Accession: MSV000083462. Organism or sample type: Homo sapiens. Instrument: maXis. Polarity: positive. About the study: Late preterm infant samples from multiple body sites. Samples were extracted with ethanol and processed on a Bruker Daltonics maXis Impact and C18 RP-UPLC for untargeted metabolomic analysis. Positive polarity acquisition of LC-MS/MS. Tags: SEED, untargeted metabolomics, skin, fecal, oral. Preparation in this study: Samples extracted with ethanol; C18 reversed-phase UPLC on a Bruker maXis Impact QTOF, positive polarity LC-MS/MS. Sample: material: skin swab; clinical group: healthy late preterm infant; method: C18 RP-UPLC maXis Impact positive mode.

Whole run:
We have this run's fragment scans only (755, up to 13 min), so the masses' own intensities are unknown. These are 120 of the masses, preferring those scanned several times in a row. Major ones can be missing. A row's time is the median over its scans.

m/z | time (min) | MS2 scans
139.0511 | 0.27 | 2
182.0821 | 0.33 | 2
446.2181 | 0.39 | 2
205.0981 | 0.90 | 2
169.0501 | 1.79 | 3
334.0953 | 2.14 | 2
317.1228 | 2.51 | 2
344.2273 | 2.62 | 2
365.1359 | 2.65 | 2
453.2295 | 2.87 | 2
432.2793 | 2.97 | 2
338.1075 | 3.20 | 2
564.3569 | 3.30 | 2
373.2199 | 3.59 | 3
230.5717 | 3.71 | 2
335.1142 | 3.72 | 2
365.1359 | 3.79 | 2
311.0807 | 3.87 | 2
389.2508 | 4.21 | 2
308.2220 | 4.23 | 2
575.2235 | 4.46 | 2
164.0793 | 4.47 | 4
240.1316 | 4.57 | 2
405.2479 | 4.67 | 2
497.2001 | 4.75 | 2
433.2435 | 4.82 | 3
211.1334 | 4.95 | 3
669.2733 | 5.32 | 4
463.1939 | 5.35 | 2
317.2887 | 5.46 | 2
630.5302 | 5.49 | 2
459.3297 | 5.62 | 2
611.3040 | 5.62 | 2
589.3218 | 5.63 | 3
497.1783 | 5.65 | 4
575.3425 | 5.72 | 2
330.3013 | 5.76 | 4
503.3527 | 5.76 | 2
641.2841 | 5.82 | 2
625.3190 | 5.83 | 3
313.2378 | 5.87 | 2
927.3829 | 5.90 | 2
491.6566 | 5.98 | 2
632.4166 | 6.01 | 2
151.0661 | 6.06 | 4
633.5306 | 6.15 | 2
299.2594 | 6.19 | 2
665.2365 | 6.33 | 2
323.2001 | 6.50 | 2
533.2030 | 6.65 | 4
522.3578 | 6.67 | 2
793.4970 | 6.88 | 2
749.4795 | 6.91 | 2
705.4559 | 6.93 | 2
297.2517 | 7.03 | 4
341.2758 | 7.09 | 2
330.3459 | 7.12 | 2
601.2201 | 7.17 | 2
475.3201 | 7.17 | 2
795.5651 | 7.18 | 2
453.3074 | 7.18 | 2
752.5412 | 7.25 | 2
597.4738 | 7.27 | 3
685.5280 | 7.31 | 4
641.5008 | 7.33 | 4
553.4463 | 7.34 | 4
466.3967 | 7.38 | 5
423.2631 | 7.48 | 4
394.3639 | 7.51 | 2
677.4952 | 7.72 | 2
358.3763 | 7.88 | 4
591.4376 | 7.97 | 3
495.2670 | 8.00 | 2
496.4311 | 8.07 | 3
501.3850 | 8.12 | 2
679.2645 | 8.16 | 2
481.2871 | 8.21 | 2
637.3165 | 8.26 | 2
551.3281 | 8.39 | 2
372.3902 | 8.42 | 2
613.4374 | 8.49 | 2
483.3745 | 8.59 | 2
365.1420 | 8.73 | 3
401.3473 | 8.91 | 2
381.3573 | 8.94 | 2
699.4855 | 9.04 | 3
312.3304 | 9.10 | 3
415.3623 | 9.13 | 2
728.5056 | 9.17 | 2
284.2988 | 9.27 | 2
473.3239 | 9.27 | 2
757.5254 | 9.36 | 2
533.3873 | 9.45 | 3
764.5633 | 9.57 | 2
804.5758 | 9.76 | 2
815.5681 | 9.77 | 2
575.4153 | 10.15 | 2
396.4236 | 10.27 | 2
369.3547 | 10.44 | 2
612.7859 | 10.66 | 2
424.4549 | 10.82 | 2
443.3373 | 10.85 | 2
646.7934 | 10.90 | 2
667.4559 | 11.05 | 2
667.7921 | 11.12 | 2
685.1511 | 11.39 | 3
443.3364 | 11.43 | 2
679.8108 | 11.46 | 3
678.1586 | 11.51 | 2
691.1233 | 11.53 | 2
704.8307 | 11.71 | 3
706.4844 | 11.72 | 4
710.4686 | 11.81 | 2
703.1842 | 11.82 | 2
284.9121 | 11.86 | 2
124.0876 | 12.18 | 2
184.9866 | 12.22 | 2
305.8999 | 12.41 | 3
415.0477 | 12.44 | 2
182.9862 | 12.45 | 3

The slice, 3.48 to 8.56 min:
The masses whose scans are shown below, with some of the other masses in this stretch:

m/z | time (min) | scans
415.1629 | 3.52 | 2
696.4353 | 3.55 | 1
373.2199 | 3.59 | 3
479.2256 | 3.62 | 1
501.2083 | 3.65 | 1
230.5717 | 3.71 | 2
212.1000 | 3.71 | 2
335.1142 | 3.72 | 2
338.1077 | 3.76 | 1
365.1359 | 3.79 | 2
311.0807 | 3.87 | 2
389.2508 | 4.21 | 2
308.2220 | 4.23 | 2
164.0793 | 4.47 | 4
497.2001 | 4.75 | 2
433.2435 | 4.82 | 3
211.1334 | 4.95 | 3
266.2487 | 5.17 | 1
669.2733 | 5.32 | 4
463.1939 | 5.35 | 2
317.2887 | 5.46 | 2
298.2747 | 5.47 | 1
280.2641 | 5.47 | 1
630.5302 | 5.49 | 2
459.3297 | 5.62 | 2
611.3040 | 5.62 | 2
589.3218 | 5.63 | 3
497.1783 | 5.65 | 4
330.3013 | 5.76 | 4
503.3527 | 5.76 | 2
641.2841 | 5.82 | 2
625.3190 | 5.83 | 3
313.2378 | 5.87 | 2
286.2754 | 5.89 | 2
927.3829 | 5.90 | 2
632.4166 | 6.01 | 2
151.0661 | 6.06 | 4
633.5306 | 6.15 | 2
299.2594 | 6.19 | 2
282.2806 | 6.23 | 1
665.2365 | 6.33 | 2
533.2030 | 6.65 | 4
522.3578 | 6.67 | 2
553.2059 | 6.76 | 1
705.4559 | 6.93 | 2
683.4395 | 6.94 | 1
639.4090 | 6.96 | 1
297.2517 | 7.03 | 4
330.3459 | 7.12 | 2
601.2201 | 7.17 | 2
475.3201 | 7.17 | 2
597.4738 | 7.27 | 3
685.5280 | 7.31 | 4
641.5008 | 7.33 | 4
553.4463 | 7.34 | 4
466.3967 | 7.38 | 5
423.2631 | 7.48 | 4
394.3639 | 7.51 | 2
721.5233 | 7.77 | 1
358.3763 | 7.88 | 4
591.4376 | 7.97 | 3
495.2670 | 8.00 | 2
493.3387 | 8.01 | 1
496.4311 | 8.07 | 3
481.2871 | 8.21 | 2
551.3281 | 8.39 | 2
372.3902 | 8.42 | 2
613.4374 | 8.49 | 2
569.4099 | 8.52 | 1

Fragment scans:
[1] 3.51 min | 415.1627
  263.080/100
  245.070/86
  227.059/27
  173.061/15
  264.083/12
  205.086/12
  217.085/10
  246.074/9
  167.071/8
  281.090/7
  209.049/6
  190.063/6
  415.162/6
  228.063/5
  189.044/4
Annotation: Likely metal adduct ion. Estimated probability 0.81.

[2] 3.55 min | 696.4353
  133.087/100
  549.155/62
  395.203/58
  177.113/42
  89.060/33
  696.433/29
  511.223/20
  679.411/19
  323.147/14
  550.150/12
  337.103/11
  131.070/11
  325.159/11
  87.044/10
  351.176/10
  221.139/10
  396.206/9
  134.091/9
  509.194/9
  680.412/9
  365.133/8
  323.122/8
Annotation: [M+NH4]+ of C30H62O16; best candidate, uncertain: HO-PEG15-OH, OCCOCCOCCOCCOCCOCCOCCOCCOCCOCCOCCOCCOCCOCCOCCO. A better scan would help confirm this. Estimated probability 0.64.
Fragment ions: 87.044 C4H7O2+; 89.060 C4H9O2+; 131.070 C6H11O3+; 133.087 C6H13O3+; 177.113 C8H17O4+; 221.139 C10H21O5+; 325.159 C24H21O+; 351.176 C26H23O+; 511.223 C18H39O16+ (loss of C12H27N); 679.411 C30H63O16+ (loss of NH3); 696.433 C30H66NO16+ precursor
Candidates for C30H62O16 [M+NH4]+, with the chance of each: 64% HO-PEG15-OH, OCCOCCOCCOCCOCCOCCOCCOCCOCCOCCOCCOCCOCCOCCOCCO; 36% none of these

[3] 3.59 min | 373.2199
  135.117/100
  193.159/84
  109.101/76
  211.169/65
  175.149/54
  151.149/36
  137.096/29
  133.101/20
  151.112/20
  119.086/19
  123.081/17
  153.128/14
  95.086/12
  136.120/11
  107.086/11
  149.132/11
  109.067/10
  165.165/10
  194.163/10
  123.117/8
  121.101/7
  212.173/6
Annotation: C19H33O7+; most likely C19H32O7 as [M+H]+. No structure assigned. Estimated probability 0.97. Likely class: Fatty Acyls.
Fragment ions: 95.086 C7H11+; 107.086 C8H11+; 109.067 C7H9O+; 109.101 C8H13+; 119.086 C9H11+; 121.101 C9H13+; 123.081 C8H11O+; 123.117 C9H15+; 133.101 C10H13+; 135.117 C10H15+; 137.096 C9H13O+; 149.132 C11H17+; 151.112 C10H15O+; 151.149 C11H19+; 153.128 C10H17O+; 165.165 C12H21+; 175.149 C13H19+ (loss of C6H14O7); 193.159 C13H21O+ (loss of C6H12O6); 211.169 C13H23O2+ (loss of C6H10O5)
Candidates for C19H32O7 [M+H]+, with the chance of each: 12% CC1=CC(=O)CC(C)(C)C1CCC(C)OC1OC(CO)C(O)C(O)C1O; 88% none of these

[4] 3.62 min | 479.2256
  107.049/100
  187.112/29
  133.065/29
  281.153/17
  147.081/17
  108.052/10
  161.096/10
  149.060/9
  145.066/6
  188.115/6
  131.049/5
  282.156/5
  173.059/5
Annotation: [M+H]+ of C25H34O9; a weak lead is OCC1OC(OC(CCc2ccc(O)cc2)CC(O)CCc2ccc(O)cc2)C(O)C(O)C1O or something close to it. Estimated probability 0.51.
Fragment ions: 107.049 C7H7O+; 131.049 C9H7O+; 133.065 C9H9O+; 145.066 C10H9O+; 147.081 C10H11O+; 149.060 C9H9O2+; 161.096 C11H13O+; 173.059 C11H9O2+; 187.112 C13H15O+; 281.153 C19H21O2+ (loss of C6H14O7)
Candidates for C25H34O9 [M+H]+, with the chance of each: 24% OCC1OC(OC(CCc2ccc(O)cc2)CC(O)CCc2ccc(O)cc2)C(O)C(O)C1O; 76% none of these

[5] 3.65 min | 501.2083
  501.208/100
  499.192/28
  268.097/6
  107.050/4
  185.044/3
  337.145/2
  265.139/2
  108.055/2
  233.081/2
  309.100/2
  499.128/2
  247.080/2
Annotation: Comes out with scan 4, and together they fit one molecule, C25H34O9, as [M+H]+ there and [M+Na]+ here. So this ion is probably C25H34NaO9+.

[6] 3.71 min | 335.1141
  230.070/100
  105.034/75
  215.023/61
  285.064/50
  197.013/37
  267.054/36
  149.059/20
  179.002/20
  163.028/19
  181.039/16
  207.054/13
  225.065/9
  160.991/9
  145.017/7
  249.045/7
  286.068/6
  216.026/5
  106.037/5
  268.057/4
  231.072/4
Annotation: Likely metal adduct ion. Estimated probability 0.66.

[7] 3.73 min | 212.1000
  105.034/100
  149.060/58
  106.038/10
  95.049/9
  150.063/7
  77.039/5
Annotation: Likely 2-(2-Hydroxyethoxy)ethyl benzoate, O=C(OCCOCCO)c1ccccc1 (C11H14O4, [M+H]+). The selected precursor is its M+1 isotope peak. Estimated probability 0.70.

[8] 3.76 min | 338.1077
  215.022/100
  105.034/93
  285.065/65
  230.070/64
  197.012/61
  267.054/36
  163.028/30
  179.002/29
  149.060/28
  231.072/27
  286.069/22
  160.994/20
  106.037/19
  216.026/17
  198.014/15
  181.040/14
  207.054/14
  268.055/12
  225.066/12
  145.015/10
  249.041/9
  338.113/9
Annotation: Ion formula probably C18H18NaO5+. The selected precursor is its M+1 isotope peak.

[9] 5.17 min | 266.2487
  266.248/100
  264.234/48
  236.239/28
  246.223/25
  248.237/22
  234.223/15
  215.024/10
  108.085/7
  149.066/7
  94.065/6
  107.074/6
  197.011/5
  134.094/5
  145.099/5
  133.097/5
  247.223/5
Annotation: Ion formula probably C17H32NO+.

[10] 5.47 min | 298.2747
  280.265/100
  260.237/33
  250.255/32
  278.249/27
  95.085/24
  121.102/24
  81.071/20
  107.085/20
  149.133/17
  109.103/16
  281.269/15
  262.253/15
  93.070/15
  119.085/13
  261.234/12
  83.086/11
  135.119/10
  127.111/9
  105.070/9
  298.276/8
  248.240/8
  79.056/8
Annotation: C18H36NO2+; most likely C18H35NO2 as [M+H]+. No structure assigned. Estimated probability 0.78.
Fragment ions: 79.056 C6H7+; 81.071 C6H9+; 83.086 C6H11+; 93.070 C7H9+; 95.085 C7H11+; 105.070 C8H9+; 107.085 C8H11+; 109.103 C8H13+ (loss of C10H23NO2); 119.085 C9H11+; 121.102 C9H13+; 127.111 C8H15O+ (loss of C10H21NO); 135.119 C10H15+; 149.133 C11H17+; 248.240 C17H30N+; 250.255 C17H32N+ (loss of CH4O2); 262.253 C18H32N+ (loss of 2 H2O); 280.265 C18H34NO+ (loss of H2O); 298.276 C18H36NO2+ precursor

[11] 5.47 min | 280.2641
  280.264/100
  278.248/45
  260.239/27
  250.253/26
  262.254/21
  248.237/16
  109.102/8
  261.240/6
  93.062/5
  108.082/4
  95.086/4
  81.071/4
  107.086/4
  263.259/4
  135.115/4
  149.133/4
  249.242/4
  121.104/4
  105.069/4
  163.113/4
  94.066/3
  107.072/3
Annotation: Elutes with scan 10, and together they fit one molecule, C18H35NO2, as [M+H]+ there and [M+H-H2O]+ here. The ion is then C18H34NO+.

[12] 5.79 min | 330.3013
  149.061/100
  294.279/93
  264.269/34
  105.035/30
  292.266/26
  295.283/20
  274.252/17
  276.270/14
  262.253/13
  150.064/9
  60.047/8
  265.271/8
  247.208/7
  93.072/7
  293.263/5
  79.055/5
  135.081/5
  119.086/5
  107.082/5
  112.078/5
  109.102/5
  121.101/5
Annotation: Ion formula probably C19H40NO3+.

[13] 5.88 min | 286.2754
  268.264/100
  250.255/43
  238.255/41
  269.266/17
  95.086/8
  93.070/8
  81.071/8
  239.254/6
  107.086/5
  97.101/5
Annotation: C17H36NO2+; most likely C17H35NO2 as [M+H]+. No structure assigned. A better scan would help confirm this. Estimated probability 0.90.
Fragment ions: 81.071 C6H9+; 93.070 C7H9+; 95.086 C7H11+; 97.101 C7H13+ (loss of C10H23NO2); 107.086 C8H11+; 238.255 C16H32N+ (loss of CH4O2); 250.255 C17H32N+ (loss of 2 H2O); 268.264 C17H34NO+ (loss of H2O)

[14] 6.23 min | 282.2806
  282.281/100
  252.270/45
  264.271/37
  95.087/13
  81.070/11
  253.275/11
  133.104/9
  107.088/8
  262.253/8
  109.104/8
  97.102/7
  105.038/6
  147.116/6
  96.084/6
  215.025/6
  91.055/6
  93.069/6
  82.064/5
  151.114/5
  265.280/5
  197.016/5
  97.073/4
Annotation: Composition C18H36NO+; not identified further. A better scan would help confirm this. Estimated probability 0.94.
Fragment ions: 81.070 C6H9+; 82.064 C5H8N+; 91.055 C7H7+; 93.069 C7H9+; 95.087 C7H11+ (loss of C11H25NO); 97.102 C7H13+ (loss of C11H23NO); 133.104 C10H13+; 147.116 C11H15+; 252.270 C17H34N+ (loss of CH2O); 264.271 C18H34N+ (loss of H2O); 282.281 C18H36NO+ precursor

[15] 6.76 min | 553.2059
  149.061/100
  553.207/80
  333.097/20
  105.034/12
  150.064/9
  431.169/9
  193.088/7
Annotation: C28H34NaO10+; most likely C28H34O10 as [M+Na]+. No structure assigned. Estimated probability 0.76.
Fragment ions: 105.034 C7H5O+; 149.061 C9H9O2+; 193.088 C11H13O3+; 553.207 C28H34NaO10+ precursor

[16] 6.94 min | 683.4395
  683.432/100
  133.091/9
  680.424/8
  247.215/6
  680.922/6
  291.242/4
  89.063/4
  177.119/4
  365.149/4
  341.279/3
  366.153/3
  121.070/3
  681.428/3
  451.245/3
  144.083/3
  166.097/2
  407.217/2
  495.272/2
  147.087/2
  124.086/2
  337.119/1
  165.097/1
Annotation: Ion formula probably C35H64NaO11+. A better scan would help confirm this.

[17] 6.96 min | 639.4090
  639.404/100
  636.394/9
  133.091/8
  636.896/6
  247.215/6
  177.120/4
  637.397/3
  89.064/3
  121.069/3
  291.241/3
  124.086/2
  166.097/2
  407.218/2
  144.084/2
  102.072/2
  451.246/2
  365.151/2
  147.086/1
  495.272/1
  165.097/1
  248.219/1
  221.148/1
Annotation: Ion formula probably C33H60NaO10+. A better scan would help confirm this.

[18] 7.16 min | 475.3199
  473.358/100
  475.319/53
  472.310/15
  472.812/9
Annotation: Ion formula probably C27H43N2O5+. The call may need more than this one scan. Much of the strong signal is not assigned to this ion.

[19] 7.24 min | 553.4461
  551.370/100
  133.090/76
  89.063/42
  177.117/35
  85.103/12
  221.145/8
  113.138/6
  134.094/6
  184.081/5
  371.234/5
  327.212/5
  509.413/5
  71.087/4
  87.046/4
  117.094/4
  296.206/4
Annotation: Ion formula probably C28H61N2O8+. This ion alone may not settle the call. Much of the strong signal is not assigned to this ion.

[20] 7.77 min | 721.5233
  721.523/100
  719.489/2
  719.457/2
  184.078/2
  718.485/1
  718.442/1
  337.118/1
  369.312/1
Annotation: Ion formula probably C40H74NaO9+. This ion alone may not settle the call.

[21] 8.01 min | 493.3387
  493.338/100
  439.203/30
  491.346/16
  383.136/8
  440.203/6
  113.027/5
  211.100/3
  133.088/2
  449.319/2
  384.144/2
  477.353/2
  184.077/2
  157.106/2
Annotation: Ion formula probably C29H46N2NaO3+. This ion alone may not settle the call.

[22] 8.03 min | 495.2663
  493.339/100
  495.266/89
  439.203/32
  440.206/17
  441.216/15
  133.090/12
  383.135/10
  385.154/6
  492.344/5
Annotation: Composition C30H40O4P+; not identified further. A better scan would help confirm this.

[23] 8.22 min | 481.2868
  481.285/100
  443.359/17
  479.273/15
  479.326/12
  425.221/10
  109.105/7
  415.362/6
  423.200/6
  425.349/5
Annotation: Ion formula probably C32H37N2O2+. A better scan would help confirm this.

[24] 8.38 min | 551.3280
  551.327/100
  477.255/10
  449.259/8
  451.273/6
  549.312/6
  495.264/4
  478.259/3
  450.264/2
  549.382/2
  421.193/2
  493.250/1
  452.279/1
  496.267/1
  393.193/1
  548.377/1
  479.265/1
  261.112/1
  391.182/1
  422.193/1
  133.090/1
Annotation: Ion formula probably C33H44FN2O4+. A better scan would help confirm this. Estimated probability 0.71.
Fragment ions: 261.112 C15H17O4+; 391.182 C24H24FN2O2+ (loss of C9H20O2); 421.193 C25H26FN2O3+ (loss of C8H18O); 477.255 C29H34FN2O3+ (loss of C4H10O); 493.250 C29H34FN2O4+ (loss of C4H10); 495.264 C29H36FN2O4+ (loss of C4H8); 551.327 C33H44FN2O4+ precursor
Candidates for C33H43FN2O4 [M+H]+, with the chance of each: 27% Cc1nc2c(cc(C3CCC(C)(C)CC3)n2C)c(-c2cc(F)c3c(c2C)CCCO3)c1C(OC(C)(C)C)C(=O)O; 73% none of these

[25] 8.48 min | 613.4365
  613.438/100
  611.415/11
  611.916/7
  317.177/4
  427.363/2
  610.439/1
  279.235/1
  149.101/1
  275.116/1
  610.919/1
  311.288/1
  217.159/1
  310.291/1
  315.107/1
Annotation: Ion formula probably C32H62NaO9+. This ion alone may not settle the call.

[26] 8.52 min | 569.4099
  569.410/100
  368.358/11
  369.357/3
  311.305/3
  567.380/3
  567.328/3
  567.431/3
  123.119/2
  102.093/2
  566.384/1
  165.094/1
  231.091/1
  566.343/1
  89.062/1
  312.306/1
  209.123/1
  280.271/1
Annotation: Ion formula probably C30H58NaO8+. This ion alone may not settle the call.

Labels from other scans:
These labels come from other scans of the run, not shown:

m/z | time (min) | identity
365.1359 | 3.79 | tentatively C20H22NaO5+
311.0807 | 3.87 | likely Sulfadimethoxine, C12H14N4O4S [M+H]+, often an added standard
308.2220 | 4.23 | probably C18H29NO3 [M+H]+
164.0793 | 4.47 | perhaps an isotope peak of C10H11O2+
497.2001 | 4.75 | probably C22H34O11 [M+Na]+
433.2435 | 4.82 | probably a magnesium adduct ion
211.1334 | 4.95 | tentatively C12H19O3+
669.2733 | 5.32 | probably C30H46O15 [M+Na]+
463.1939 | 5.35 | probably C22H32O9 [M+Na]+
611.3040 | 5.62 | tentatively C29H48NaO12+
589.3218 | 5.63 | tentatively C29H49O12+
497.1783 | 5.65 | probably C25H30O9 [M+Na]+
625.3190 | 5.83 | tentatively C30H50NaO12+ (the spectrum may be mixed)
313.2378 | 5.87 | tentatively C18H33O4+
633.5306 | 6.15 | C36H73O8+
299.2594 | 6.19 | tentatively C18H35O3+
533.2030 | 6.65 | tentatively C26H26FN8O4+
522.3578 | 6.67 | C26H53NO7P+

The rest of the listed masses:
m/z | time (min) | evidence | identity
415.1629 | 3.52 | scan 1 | probably a metal adduct ion
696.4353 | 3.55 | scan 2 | tentatively HO-PEG15-OH, C30H62O16 [M+NH4]+, usually a lab contaminant
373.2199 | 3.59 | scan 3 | probably C19H32O7 [M+H]+
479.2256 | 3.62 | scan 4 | tentatively OCC1OC(OC(CCc2ccc(O)cc2)CC(O)CCc2ccc(O)cc2)C(O)C(O)C1O or an isomer, C25H34O9 [M+H]+
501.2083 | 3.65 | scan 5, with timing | probably [M+Na]+ of the molecule that gives 479.2256 (C25H34O9)
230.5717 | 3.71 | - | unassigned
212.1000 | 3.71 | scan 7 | perhaps an isotope peak of C11H15O4+
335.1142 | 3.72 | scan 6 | probably a metal adduct ion
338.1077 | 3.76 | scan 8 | perhaps an isotope peak of C18H18NaO5+
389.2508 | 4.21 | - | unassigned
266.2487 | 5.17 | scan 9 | tentatively C17H32NO+
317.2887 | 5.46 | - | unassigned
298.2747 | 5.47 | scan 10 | probably C18H35NO2 [M+H]+
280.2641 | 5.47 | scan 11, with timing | probably [M+H-H2O]+ of the molecule that gives 298.2747 (C18H35NO2)
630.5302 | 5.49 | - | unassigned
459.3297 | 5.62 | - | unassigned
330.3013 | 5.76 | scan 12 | tentatively C19H40NO3+
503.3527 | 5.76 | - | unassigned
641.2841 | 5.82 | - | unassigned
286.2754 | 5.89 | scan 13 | probably C17H35NO2 [M+H]+
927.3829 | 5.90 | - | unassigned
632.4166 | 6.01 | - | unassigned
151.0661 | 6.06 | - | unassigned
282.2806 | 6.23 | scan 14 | probably C18H36NO+
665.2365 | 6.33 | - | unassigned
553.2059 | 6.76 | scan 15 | probably C28H34O10 [M+Na]+
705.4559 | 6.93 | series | likely a PEG-type polymer or detergent, one of a series with steps of C2H4O
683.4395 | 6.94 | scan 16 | tentatively C35H64NaO11+, in a PEG-type series, so probably a contaminant
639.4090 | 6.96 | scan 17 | tentatively C33H60NaO10+, in a PEG-type series, so probably a contaminant
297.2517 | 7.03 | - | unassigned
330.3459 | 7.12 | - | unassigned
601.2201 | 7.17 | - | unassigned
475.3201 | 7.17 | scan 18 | tentatively C27H43N2O5+ (the spectrum may be mixed)
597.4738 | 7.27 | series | likely a PEG-type polymer or detergent, one of a series with steps of C2H4O
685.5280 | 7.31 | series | likely a PEG-type polymer or detergent, one of a series with steps of C2H4O
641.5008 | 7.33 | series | likely a PEG-type polymer or detergent, one of a series with steps of C2H4O
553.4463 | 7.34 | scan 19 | tentatively C28H61N2O8+ (the spectrum may be mixed)
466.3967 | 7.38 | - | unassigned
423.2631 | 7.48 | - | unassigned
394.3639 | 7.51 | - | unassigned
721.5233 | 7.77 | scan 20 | tentatively C40H74NaO9+
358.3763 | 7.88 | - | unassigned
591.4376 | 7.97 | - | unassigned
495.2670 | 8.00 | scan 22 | probably C30H40O4P+
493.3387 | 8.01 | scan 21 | tentatively C29H46N2NaO3+
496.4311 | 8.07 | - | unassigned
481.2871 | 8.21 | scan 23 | tentatively C32H37N2O2+
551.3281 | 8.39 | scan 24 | tentatively C33H44FN2O4+
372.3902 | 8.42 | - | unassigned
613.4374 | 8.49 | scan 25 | tentatively C32H62NaO9+, in a PEG-type series, so probably a contaminant
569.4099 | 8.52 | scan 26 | tentatively C30H58NaO8+, in a PEG-type series, so probably a contaminant

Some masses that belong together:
- At 3.62 min, 2 masses probably come from one molecule, tentatively OCC1OC(OC(CCc2ccc(O)cc2)CC(O)CCc2ccc(O)cc2)C(O)C(O)C1O or an isomer (C25H34O9): 479.2256 [M+H]+ and 501.2083 [M+Na]+.
- At 5.47 min, 2 masses probably come from one molecule, C18H35NO2: 298.2747 [M+H]+ and 280.2641 [M+H-H2O]+.